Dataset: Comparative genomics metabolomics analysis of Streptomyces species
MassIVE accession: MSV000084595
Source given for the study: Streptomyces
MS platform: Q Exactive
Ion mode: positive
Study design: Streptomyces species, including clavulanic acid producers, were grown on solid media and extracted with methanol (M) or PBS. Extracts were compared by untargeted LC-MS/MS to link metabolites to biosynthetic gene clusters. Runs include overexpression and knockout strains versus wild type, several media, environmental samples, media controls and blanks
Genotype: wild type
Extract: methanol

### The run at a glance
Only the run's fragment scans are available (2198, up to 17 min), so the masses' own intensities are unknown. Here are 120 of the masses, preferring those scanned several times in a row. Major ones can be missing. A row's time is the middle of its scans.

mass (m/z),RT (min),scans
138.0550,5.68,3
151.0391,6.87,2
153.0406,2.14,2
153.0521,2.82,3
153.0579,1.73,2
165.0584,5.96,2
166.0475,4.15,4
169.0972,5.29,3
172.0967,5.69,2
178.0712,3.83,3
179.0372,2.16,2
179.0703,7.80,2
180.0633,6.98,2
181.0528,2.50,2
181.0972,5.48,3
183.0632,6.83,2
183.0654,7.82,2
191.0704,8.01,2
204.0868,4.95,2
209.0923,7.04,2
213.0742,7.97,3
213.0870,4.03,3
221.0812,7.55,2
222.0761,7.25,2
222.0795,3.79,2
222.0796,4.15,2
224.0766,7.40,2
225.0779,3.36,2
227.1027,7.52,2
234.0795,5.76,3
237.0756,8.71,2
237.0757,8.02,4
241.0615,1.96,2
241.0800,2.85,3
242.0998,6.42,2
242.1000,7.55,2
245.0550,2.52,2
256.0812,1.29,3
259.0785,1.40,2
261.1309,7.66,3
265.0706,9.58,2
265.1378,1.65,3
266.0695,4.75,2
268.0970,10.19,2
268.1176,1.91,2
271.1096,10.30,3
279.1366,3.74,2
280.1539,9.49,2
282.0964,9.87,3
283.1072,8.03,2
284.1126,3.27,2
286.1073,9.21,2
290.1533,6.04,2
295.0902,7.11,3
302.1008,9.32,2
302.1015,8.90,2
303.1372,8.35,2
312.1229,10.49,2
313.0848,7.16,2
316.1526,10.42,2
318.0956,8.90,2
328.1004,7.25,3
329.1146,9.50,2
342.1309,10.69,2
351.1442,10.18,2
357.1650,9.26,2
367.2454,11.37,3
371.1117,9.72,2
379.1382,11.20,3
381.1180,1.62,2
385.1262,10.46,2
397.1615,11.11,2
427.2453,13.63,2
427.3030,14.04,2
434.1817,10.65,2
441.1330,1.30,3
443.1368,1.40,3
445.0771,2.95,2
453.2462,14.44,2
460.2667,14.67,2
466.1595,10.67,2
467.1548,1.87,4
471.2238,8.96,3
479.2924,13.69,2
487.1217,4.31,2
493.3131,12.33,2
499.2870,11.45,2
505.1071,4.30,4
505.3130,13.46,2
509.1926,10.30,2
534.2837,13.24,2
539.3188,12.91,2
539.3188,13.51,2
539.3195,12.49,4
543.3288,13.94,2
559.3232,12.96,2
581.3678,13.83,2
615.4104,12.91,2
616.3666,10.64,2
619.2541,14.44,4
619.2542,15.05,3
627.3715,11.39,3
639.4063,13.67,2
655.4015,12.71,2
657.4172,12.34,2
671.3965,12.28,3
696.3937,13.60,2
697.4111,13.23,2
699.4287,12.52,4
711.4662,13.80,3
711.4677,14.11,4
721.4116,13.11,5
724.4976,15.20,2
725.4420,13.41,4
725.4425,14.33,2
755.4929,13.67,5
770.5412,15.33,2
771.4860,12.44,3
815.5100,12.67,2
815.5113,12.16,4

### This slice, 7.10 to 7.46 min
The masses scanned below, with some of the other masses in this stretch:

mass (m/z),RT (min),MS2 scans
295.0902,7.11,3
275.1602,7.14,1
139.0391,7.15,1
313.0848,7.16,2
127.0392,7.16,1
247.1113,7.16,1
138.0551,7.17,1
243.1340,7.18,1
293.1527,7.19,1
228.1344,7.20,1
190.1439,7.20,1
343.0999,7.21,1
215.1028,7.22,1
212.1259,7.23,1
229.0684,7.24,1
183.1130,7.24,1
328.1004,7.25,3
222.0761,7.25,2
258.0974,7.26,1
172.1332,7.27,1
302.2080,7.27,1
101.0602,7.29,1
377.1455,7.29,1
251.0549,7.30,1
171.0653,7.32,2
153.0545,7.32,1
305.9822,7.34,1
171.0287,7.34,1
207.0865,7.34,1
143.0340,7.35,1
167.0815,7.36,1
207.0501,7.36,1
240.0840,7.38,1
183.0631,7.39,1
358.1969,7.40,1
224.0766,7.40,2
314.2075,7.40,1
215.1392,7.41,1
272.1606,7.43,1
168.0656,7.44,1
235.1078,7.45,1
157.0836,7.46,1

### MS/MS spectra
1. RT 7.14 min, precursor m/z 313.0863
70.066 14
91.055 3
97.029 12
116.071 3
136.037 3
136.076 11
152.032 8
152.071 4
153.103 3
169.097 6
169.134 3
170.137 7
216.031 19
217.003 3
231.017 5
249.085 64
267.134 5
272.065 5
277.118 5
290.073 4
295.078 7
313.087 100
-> Low-mass fragments fit 152.071 C8H10NO2+, 136.076 C8H10NO+, 97.029 C5H5O2+, 91.055 C7H7+, 70.066 C4H8N+. Commonly read as 136.076 (tyrosine immonium), 70.066 (proline immonium), though other structures fit.

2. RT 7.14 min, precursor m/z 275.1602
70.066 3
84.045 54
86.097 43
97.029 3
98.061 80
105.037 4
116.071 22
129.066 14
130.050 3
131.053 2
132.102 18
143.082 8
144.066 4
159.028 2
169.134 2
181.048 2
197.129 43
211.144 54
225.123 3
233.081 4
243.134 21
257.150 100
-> Ion C12H23N2O5+, likely [M+H]+ of C12H22N2O5; structure open. (p = 0.99). Likely class: Carboxylic acids and derivatives.
Annotated peaks: m/z 257.150 C12H21N2O4+ (H2O lost); m/z 243.134 C11H19N2O4+ (CH4O lost); m/z 211.144 C11H19N2O2+ (CH2O2 + H2O lost); m/z 197.129 C10H17N2O2+ (C2H6O3 lost); m/z 144.066 C6H10NO3+ (C6H13NO2 lost); m/z 143.082 C6H11N2O2+ (C6H12O3 lost); m/z 132.102 C6H14NO2+ (C6H9NO3 lost); m/z 129.066 C5H9N2O2+ (C7H14O3 lost); m/z 116.071 C5H10NO2+ (C7H13NO3 lost); m/z 98.061 C5H8NO+ (C7H15NO4 lost); m/z 86.097 C5H12N+ (C7H11NO5 lost); m/z 84.045 C4H6NO+ (C8H17NO4 lost)

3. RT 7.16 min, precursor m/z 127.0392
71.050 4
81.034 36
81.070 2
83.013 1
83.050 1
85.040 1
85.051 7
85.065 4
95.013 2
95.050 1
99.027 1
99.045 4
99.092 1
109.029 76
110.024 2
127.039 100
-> The ion is C6H7O3+. (p = 1.00).
Annotated peaks: m/z 127.039 precursor; m/z 109.029 C6H5O2+ (H2O lost); m/z 99.045 C5H7O2+ (CO lost); m/z 81.034 C5H5O+ (CH2O2 lost); m/z 71.050 C4H7O+ (C2O2 lost)

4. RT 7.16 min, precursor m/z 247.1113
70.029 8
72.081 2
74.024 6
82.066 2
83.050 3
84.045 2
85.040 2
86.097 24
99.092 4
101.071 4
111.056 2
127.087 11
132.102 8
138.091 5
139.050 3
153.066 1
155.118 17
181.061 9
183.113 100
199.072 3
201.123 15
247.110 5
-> Ion C10H19N2O3S+, likely [M+H]+ of C10H18N2O3S; structure open. (p = 0.96). Likely class: Carboxylic acids and derivatives.
Annotated peaks: m/z 247.110 precursor; m/z 201.123 C9H17N2O3+ (CH2S lost); m/z 183.113 C9H15N2O2+ (CH4OS lost); m/z 155.118 C8H15N2O+ (C2H4O2S lost); m/z 138.091 C8H12NO+ (C2H7NO2S lost); m/z 132.102 C6H14NO2+ (C4H5NOS lost); m/z 127.087 C6H11N2O+ (C4H8O2S lost); m/z 86.097 C5H12N+ (C5H7NO3S lost); m/z 74.024 C2H4NO2+ (C8H15NOS lost); m/z 70.029 C3H4NO+ (C7H15NO2S lost)

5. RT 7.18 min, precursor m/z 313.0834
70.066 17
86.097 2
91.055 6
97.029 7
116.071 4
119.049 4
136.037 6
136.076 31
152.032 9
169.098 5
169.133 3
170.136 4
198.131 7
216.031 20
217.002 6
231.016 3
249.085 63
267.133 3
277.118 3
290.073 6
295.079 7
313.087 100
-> Low-mass fragments fit 116.071 C5H10NO2+, 97.029 C5H5O2+, 91.055 C7H7+, 70.066 C4H8N+. Commonly read as 70.066 (proline immonium), though other structures fit.

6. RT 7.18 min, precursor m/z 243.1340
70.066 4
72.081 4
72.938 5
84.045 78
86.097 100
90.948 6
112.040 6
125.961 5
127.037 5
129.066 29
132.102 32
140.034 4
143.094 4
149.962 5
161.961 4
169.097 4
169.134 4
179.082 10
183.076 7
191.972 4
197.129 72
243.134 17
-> The ion is C11H19N2O4+. (p = 1.00). Likely class: Carboxylic acids and derivatives.
Annotated peaks: m/z 243.134 precursor; m/z 197.129 C10H17N2O2+ (CH2O2 lost); m/z 183.076 C8H11N2O3+ (C3H8O lost); m/z 179.082 C9H11N2O2+; m/z 169.097 C8H13N2O2+ (C3H6O2 lost); m/z 140.034 C6H6NO3+ (C5H13NO lost); m/z 132.102 C6H14NO2+ (C5H5NO2 lost); m/z 129.066 C5H9N2O2+ (C6H10O2 lost); m/z 112.040 C5H6NO2+ (C6H13NO2 lost); m/z 86.097 C5H12N+ (C6H7NO4 lost); m/z 84.045 C4H6NO+ (C7H13NO3 lost); m/z 70.066 C4H8N+ (C7H11NO4 lost)

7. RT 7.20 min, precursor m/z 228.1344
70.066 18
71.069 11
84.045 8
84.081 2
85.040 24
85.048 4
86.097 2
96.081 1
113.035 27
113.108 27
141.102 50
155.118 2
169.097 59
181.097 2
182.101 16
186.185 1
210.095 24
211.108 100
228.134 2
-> Ion C10H18N3O3+, likely [M+H]+ of C10H17N3O3; structure open. (p = 0.88). Likely class: Carboxylic acids and derivatives.
Structure candidates for C10H17N3O3 [M+H]+, most likely first: Cordycedipeptide A, CCC(C)C1NC(=O)C(CC(N)=O)NC1=O 39%; CC(C)CC1NC(=O)C(CC(N)=O)NC1=O 20%; something else 41%
Annotated peaks: m/z 228.134 precursor; m/z 211.108 C10H15N2O3+ (NH3 lost); m/z 169.097 C8H13N2O2+ (C2H5NO lost); m/z 141.102 C7H13N2O+ (C3H5NO2 lost); m/z 113.108 C6H13N2+ (C4H5NO3 lost); m/z 113.035 C4H5N2O2+ (C6H13NO lost); m/z 85.040 C3H5N2O+ (C7H13NO2 lost); m/z 84.045 C4H6NO+ (C6H12N2O2 lost); m/z 70.066 C4H8N+ (C6H10N2O3 lost)

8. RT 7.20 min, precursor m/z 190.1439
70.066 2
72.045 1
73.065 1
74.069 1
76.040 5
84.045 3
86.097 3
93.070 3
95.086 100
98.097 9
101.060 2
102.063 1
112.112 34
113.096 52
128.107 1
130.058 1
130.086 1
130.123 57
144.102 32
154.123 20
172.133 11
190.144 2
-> The ion is C9H20NO3+. (p = 1.00).
Annotated peaks: m/z 190.144 precursor; m/z 172.133 C9H18NO2+ (H2O lost); m/z 154.123 C9H16NO+ (2 H2O lost); m/z 144.102 C7H14NO2+ (C2H6O lost); m/z 130.123 C7H16NO+ (C2H4O2 lost); m/z 113.096 C7H13O+ (C2H7NO2 lost); m/z 112.112 C7H14N+ (C2H6O3 lost); m/z 98.097 C6H12N+ (C3H8O3 lost); m/z 95.086 C7H11+; m/z 76.040 C2H6NO2+ (C7H14O lost)

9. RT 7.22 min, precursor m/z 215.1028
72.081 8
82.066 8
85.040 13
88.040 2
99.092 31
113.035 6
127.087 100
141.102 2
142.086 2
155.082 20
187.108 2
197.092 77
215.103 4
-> Ion C9H15N2O4+, likely [M+H]+ of C9H14N2O4; structure open. (p = 0.99). Likely class: Carboxylic acids and derivatives.
Structure candidates for C9H14N2O4 [M+H]+, most likely first: Cairomycin A, CC(C)C1NC(=O)C(CC(=O)O)NC1=O 10%; something else 90%
Annotated peaks: m/z 215.103 precursor; m/z 197.092 C9H13N2O3+ (H2O lost); m/z 155.082 C7H11N2O2+ (C2H4O2 lost); m/z 127.087 C6H11N2O+ (C3H4O3 lost); m/z 113.035 C4H5N2O2+ (C5H10O2 lost); m/z 99.092 C5H11N2+ (C4H4O4 lost); m/z 85.040 C3H5N2O+ (C6H10O3 lost); m/z 82.066 C5H8N+ (C4H7NO4 lost); m/z 72.081 C4H10N+ (C5H5NO4 lost)

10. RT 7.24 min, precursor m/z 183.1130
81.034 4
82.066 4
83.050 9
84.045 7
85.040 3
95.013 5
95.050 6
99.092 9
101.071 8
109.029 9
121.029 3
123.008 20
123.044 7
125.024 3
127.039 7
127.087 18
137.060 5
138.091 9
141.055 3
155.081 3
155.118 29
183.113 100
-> Best ion formula, uncertain: C9H15N2O2+. (p = 0.62). Likely class: Carboxylic acids and derivatives.
Annotated peaks: m/z 183.113 precursor; m/z 155.118 C8H15N2O+ (CO lost); m/z 138.091 C8H12NO+ (CH3NO lost); m/z 137.060 C8H9O2+ (CH6N2 lost); m/z 127.087 C6H11N2O+ (C3H4O lost); m/z 123.044 C7H7O2+ (C2H8N2 lost); m/z 109.029 C6H5O2+ (C3H10N2 lost); m/z 101.071 C4H9N2O+ (C5H6O lost); m/z 99.092 C5H11N2+ (C4H4O2 lost); m/z 95.050 C6H7O+ (C3H8N2O lost); m/z 95.013 C5H3O2+ (C4H12N2 lost); m/z 85.040 C3H5N2O+ (C6H10O lost); m/z 84.045 C4H6NO+ (C5H9NO lost); m/z 83.050 C5H7O+ (C4H8N2O lost); m/z 82.066 C5H8N+ (C4H7NO2 lost); m/z 81.034 C5H5O+ (C4H10N2O lost)

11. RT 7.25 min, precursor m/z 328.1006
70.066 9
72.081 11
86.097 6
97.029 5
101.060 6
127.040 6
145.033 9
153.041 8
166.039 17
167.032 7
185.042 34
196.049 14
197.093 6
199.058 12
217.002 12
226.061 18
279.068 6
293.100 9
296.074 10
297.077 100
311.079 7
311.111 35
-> Precursor loses C5H7NO3 to 199.058. Low-mass fragments fit 127.040 C6H7O3+, 101.060 C5H9O2+, 97.029 C5H5O2+, 86.097 C5H12N+, 72.081 C4H10N+, 70.066 C4H8N+.

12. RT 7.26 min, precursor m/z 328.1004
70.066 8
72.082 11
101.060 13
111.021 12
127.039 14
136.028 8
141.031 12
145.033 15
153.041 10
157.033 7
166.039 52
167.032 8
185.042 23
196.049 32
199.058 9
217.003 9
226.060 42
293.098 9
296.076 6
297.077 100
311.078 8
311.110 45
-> Low-mass fragments fit 127.039 C6H7O3+, 101.060 C5H9O2+, 72.082 C4H10N+, 70.066 C4H8N+.

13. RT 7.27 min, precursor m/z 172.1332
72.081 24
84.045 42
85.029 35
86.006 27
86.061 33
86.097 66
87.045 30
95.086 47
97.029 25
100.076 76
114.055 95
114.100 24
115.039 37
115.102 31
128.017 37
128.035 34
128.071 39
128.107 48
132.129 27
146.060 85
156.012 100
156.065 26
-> Ion C9H18NO2+, likely [M+H]+ of C9H17NO2; structure open. (p = 0.89).
Annotated peaks: m/z 128.107 C7H14NO+ (C2H4O lost); m/z 128.071 C6H10NO2+ (C3H8 lost); m/z 114.055 C5H8NO2+ (C4H10 lost); m/z 100.076 C5H10NO+ (C4H8O lost); m/z 95.086 C7H11+ (C2H7NO2 lost); m/z 87.045 C4H7O2+ (C5H11N lost); m/z 86.097 C5H12N+ (C4H6O2 lost); m/z 86.061 C4H8NO+ (C5H10O lost); m/z 85.029 C4H5O2+ (C5H13N lost); m/z 84.045 C4H6NO+ (C5H12O lost); m/z 72.081 C4H10N+ (C5H8O2 lost)

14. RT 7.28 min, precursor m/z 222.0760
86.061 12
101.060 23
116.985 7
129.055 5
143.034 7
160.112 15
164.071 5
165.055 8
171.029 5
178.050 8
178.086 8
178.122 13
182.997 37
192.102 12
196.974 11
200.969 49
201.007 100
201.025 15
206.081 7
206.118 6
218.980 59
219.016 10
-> The ion is C11H12NO4+. A better scan would help confirm this. Much of the strong signal is not assigned to this ion.

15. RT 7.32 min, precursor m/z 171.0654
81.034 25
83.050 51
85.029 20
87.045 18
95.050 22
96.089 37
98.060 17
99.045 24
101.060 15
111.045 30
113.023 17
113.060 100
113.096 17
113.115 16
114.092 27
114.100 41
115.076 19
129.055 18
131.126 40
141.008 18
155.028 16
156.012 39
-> Precursor loses C2H2O to 129.055, C2H4O2 to 111.045. Low-mass fragments fit 129.055 C6H9O3+, 115.076 C6H11O2+, 113.060 C6H9O2+, 113.023 C5H5O3+, 111.045 C6H7O2+, 101.060 C5H9O2+, 99.045 C5H7O2+, 98.060 C5H8NO+, 95.050 C6H7O+, 87.045 C4H7O2+, 85.029 C4H5O2+, 83.050 C5H7O+, 81.034 C5H5O+.

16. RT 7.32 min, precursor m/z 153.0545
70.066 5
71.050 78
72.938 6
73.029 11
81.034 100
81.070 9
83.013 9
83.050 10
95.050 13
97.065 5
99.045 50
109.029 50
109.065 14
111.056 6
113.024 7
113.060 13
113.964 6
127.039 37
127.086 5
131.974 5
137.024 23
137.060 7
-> Level 3: related to the [M+H]+ ion of patulin, O=C1C=C2C(=CCOC2O)O1, with +CH2 -O (-1.9793 Da). Ion C8H9O3+, neutral C8H8O3. Treat the relationship as a lead only.
Annotated peaks: m/z 137.024 C7H5O3+ (CH4 lost); m/z 127.039 C6H7O3+ (C2H2 lost); m/z 109.029 C6H5O2+ (C2H4O lost); m/z 99.045 C5H7O2+ (C3H2O lost); m/z 97.065 C6H9O+ (C2O2 lost); m/z 83.050 C5H7O+ (C3H2O2 lost); m/z 83.013 C4H3O2+ (C4H6O lost); m/z 81.070 C6H9+ (C2O3 lost); m/z 81.034 C5H5O+ (C3H4O2 lost); m/z 71.050 C4H7O+ (C4H2O2 lost)

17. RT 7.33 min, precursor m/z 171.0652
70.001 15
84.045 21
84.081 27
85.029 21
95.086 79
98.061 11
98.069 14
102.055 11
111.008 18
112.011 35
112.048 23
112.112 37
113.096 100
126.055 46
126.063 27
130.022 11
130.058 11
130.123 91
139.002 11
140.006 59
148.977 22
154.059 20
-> Low-mass fragments fit 126.055 C6H8NO2+, 111.008 C5H3O3+, 102.055 C4H8NO2+, 98.061 C5H8NO+, 95.086 C7H11+, 85.029 C4H5O2+.

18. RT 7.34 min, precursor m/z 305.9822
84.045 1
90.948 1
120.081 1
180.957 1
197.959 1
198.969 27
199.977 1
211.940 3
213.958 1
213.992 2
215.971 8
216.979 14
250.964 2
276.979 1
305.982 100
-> Reads as inorganic or metal-containing ion. (p = 0.80)

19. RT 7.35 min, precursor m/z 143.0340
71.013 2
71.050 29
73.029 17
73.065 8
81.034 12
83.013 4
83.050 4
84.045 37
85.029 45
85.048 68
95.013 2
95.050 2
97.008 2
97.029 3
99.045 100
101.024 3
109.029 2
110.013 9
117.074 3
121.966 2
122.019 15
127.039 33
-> The ion is C6H7O4+. (p = 0.99).
Annotated peaks: m/z 99.045 C5H7O2+ (CO2 lost); m/z 85.029 C4H5O2+ (C2H2O2 lost); m/z 81.034 C5H5O+ (CH2O3 lost); m/z 73.029 C3H5O2+ (C3H2O2 lost); m/z 71.050 C4H7O+ (C2O3 lost)

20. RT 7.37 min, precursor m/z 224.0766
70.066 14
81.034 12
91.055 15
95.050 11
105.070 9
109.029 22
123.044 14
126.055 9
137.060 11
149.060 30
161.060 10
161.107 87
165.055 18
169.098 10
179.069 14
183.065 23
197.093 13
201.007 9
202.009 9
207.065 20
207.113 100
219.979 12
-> The ion is C7H14NO7+. A better scan would help confirm this. Much of the strong signal is not assigned to this ion.

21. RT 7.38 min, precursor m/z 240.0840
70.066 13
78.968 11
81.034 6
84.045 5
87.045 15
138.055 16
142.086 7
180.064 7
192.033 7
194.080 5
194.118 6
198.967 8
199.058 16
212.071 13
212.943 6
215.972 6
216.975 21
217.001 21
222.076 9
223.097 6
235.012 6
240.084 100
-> Precursor loses C2H4O2 to 180.064. Low-mass fragments fit 87.045 C4H7O2+, 84.045 C4H6NO+, 81.034 C5H5O+, 70.066 C4H8N+. Commonly read as 84.045 (glutamate or glutamine fragment), 70.066 (proline immonium), though other structures fit.

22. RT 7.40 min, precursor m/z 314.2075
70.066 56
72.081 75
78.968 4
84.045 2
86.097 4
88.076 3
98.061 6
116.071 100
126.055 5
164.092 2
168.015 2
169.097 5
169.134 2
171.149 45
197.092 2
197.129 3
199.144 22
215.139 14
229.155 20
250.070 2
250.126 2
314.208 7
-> Tentatively Val-Val-Pro, CC(C)C(N)C(=O)NC(C(=O)N1CCCC1C(=O)O)C(C)C or a related isomer (C15H27N3O4, [M+H]+). (p = 0.60). Likely class: Carboxylic acids and derivatives.
Annotated peaks: m/z 314.208 precursor; m/z 229.155 C11H21N2O3+ (C4H7NO lost); m/z 215.139 C10H19N2O3+ (C5H9NO lost); m/z 199.144 C10H19N2O2+ (C5H9NO2 lost); m/z 171.149 C9H19N2O+ (C6H9NO3 lost); m/z 169.097 C8H13N2O2+ (C7H15NO2 lost); m/z 126.055 C6H8NO2+ (C9H20N2O2 lost); m/z 116.071 C5H10NO2+ (C10H18N2O2 lost); m/z 98.061 C5H8NO+; m/z 86.097 C5H12N+; m/z 72.081 C4H10N+; m/z 70.066 C4H8N+

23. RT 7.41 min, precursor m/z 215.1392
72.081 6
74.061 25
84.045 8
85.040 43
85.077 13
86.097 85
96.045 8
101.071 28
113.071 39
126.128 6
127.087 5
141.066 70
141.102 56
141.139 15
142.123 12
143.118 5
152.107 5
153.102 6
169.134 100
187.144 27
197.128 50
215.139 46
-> The ion is C10H19N2O3+. (p = 1.00).
Annotated peaks: m/z 215.139 precursor; m/z 197.128 C10H17N2O2+ (H2O lost); m/z 187.144 C9H19N2O2+ (CO lost); m/z 169.134 C9H17N2O+ (CH2O2 lost); m/z 153.102 C8H13N2O+ (C2H6O2 lost); m/z 152.107 C9H14NO+ (CH5NO2 lost); m/z 143.118 C7H15N2O+ (C3H4O2 lost); m/z 142.123 C8H16NO+ (C2H3NO2 lost); m/z 141.139 C8H17N2+ (C2H2O3 lost); m/z 141.102 C7H13N2O+ (C3H6O2 lost); m/z 141.066 C6H9N2O2+ (C4H10O lost); m/z 127.087 C6H11N2O+ (C4H8O2 lost); m/z 126.128 C8H16N+ (C2H3NO3 lost); m/z 113.071 C5H9N2O+ (C5H10O2 lost); m/z 101.071 C4H9N2O+ (C6H10O2 lost); m/z 96.045 C5H6NO+ (C5H13NO2 lost); m/z 86.097 C5H12N+ (C5H7NO3 lost); m/z 85.077 C4H9N2+ (C6H10O3 lost); m/z 85.040 C3H5N2O+ (C7H14O2 lost); m/z 84.045 C4H6NO+ (C6H13NO2 lost); m/z 74.061 C3H8NO+ (C7H11NO2 lost); m/z 72.081 C4H10N+ (C6H9NO3 lost)

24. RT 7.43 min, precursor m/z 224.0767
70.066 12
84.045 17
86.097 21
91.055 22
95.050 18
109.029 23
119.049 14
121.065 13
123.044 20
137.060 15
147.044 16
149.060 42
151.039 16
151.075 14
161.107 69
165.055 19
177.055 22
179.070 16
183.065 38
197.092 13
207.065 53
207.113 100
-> Low-mass fragments fit 84.045 C4H6NO+. Commonly read as 84.045 (glutamate or glutamine fragment), though other structures fit.

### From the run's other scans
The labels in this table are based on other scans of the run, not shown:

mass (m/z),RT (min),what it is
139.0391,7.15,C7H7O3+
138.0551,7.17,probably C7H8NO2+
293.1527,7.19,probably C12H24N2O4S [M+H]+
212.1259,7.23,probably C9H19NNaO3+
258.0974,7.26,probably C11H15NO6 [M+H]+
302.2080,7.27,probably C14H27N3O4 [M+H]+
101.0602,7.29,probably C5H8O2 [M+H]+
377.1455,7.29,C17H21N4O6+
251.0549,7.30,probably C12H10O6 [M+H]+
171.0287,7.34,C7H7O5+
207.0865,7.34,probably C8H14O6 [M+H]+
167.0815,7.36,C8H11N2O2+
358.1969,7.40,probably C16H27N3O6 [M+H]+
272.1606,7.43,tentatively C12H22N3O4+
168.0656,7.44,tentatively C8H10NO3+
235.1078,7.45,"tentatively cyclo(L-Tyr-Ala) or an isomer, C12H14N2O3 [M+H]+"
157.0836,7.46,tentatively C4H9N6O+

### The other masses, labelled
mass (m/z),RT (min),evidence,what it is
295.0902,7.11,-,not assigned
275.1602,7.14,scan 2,probably C12H22N2O5 [M+H]+
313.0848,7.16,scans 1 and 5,not assigned
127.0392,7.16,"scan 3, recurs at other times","C6H7O3+ (perhaps background, or a peak's tail)"
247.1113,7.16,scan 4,probably C10H18N2O3S [M+H]+
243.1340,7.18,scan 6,C11H19N2O4+
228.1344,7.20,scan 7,probably C10H17N3O3 [M+H]+
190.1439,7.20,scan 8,C9H20NO3+
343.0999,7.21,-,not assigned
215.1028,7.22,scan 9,probably C9H14N2O4 [M+H]+
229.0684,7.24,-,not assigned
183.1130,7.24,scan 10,tentatively C9H15N2O2+
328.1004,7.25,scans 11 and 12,not assigned
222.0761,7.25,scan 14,probably C11H12NO4+ (the spectrum may be mixed)
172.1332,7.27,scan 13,probably C9H17NO2 [M+H]+
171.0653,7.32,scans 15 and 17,not assigned
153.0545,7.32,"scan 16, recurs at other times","probably C8H8O3 [M+H]+ (perhaps background, or a peak's tail)"
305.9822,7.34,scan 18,probably an inorganic or metal-containing ion
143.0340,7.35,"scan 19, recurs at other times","C6H7O4+ (perhaps background, or a peak's tail)"
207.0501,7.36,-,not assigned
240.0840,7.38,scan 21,not assigned
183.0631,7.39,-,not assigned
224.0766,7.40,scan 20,probably C7H14NO7+ (the spectrum may be mixed)
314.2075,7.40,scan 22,"tentatively Val-Val-Pro or an isomer, C15H27N3O4 [M+H]+"
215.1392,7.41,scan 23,C10H19N2O3+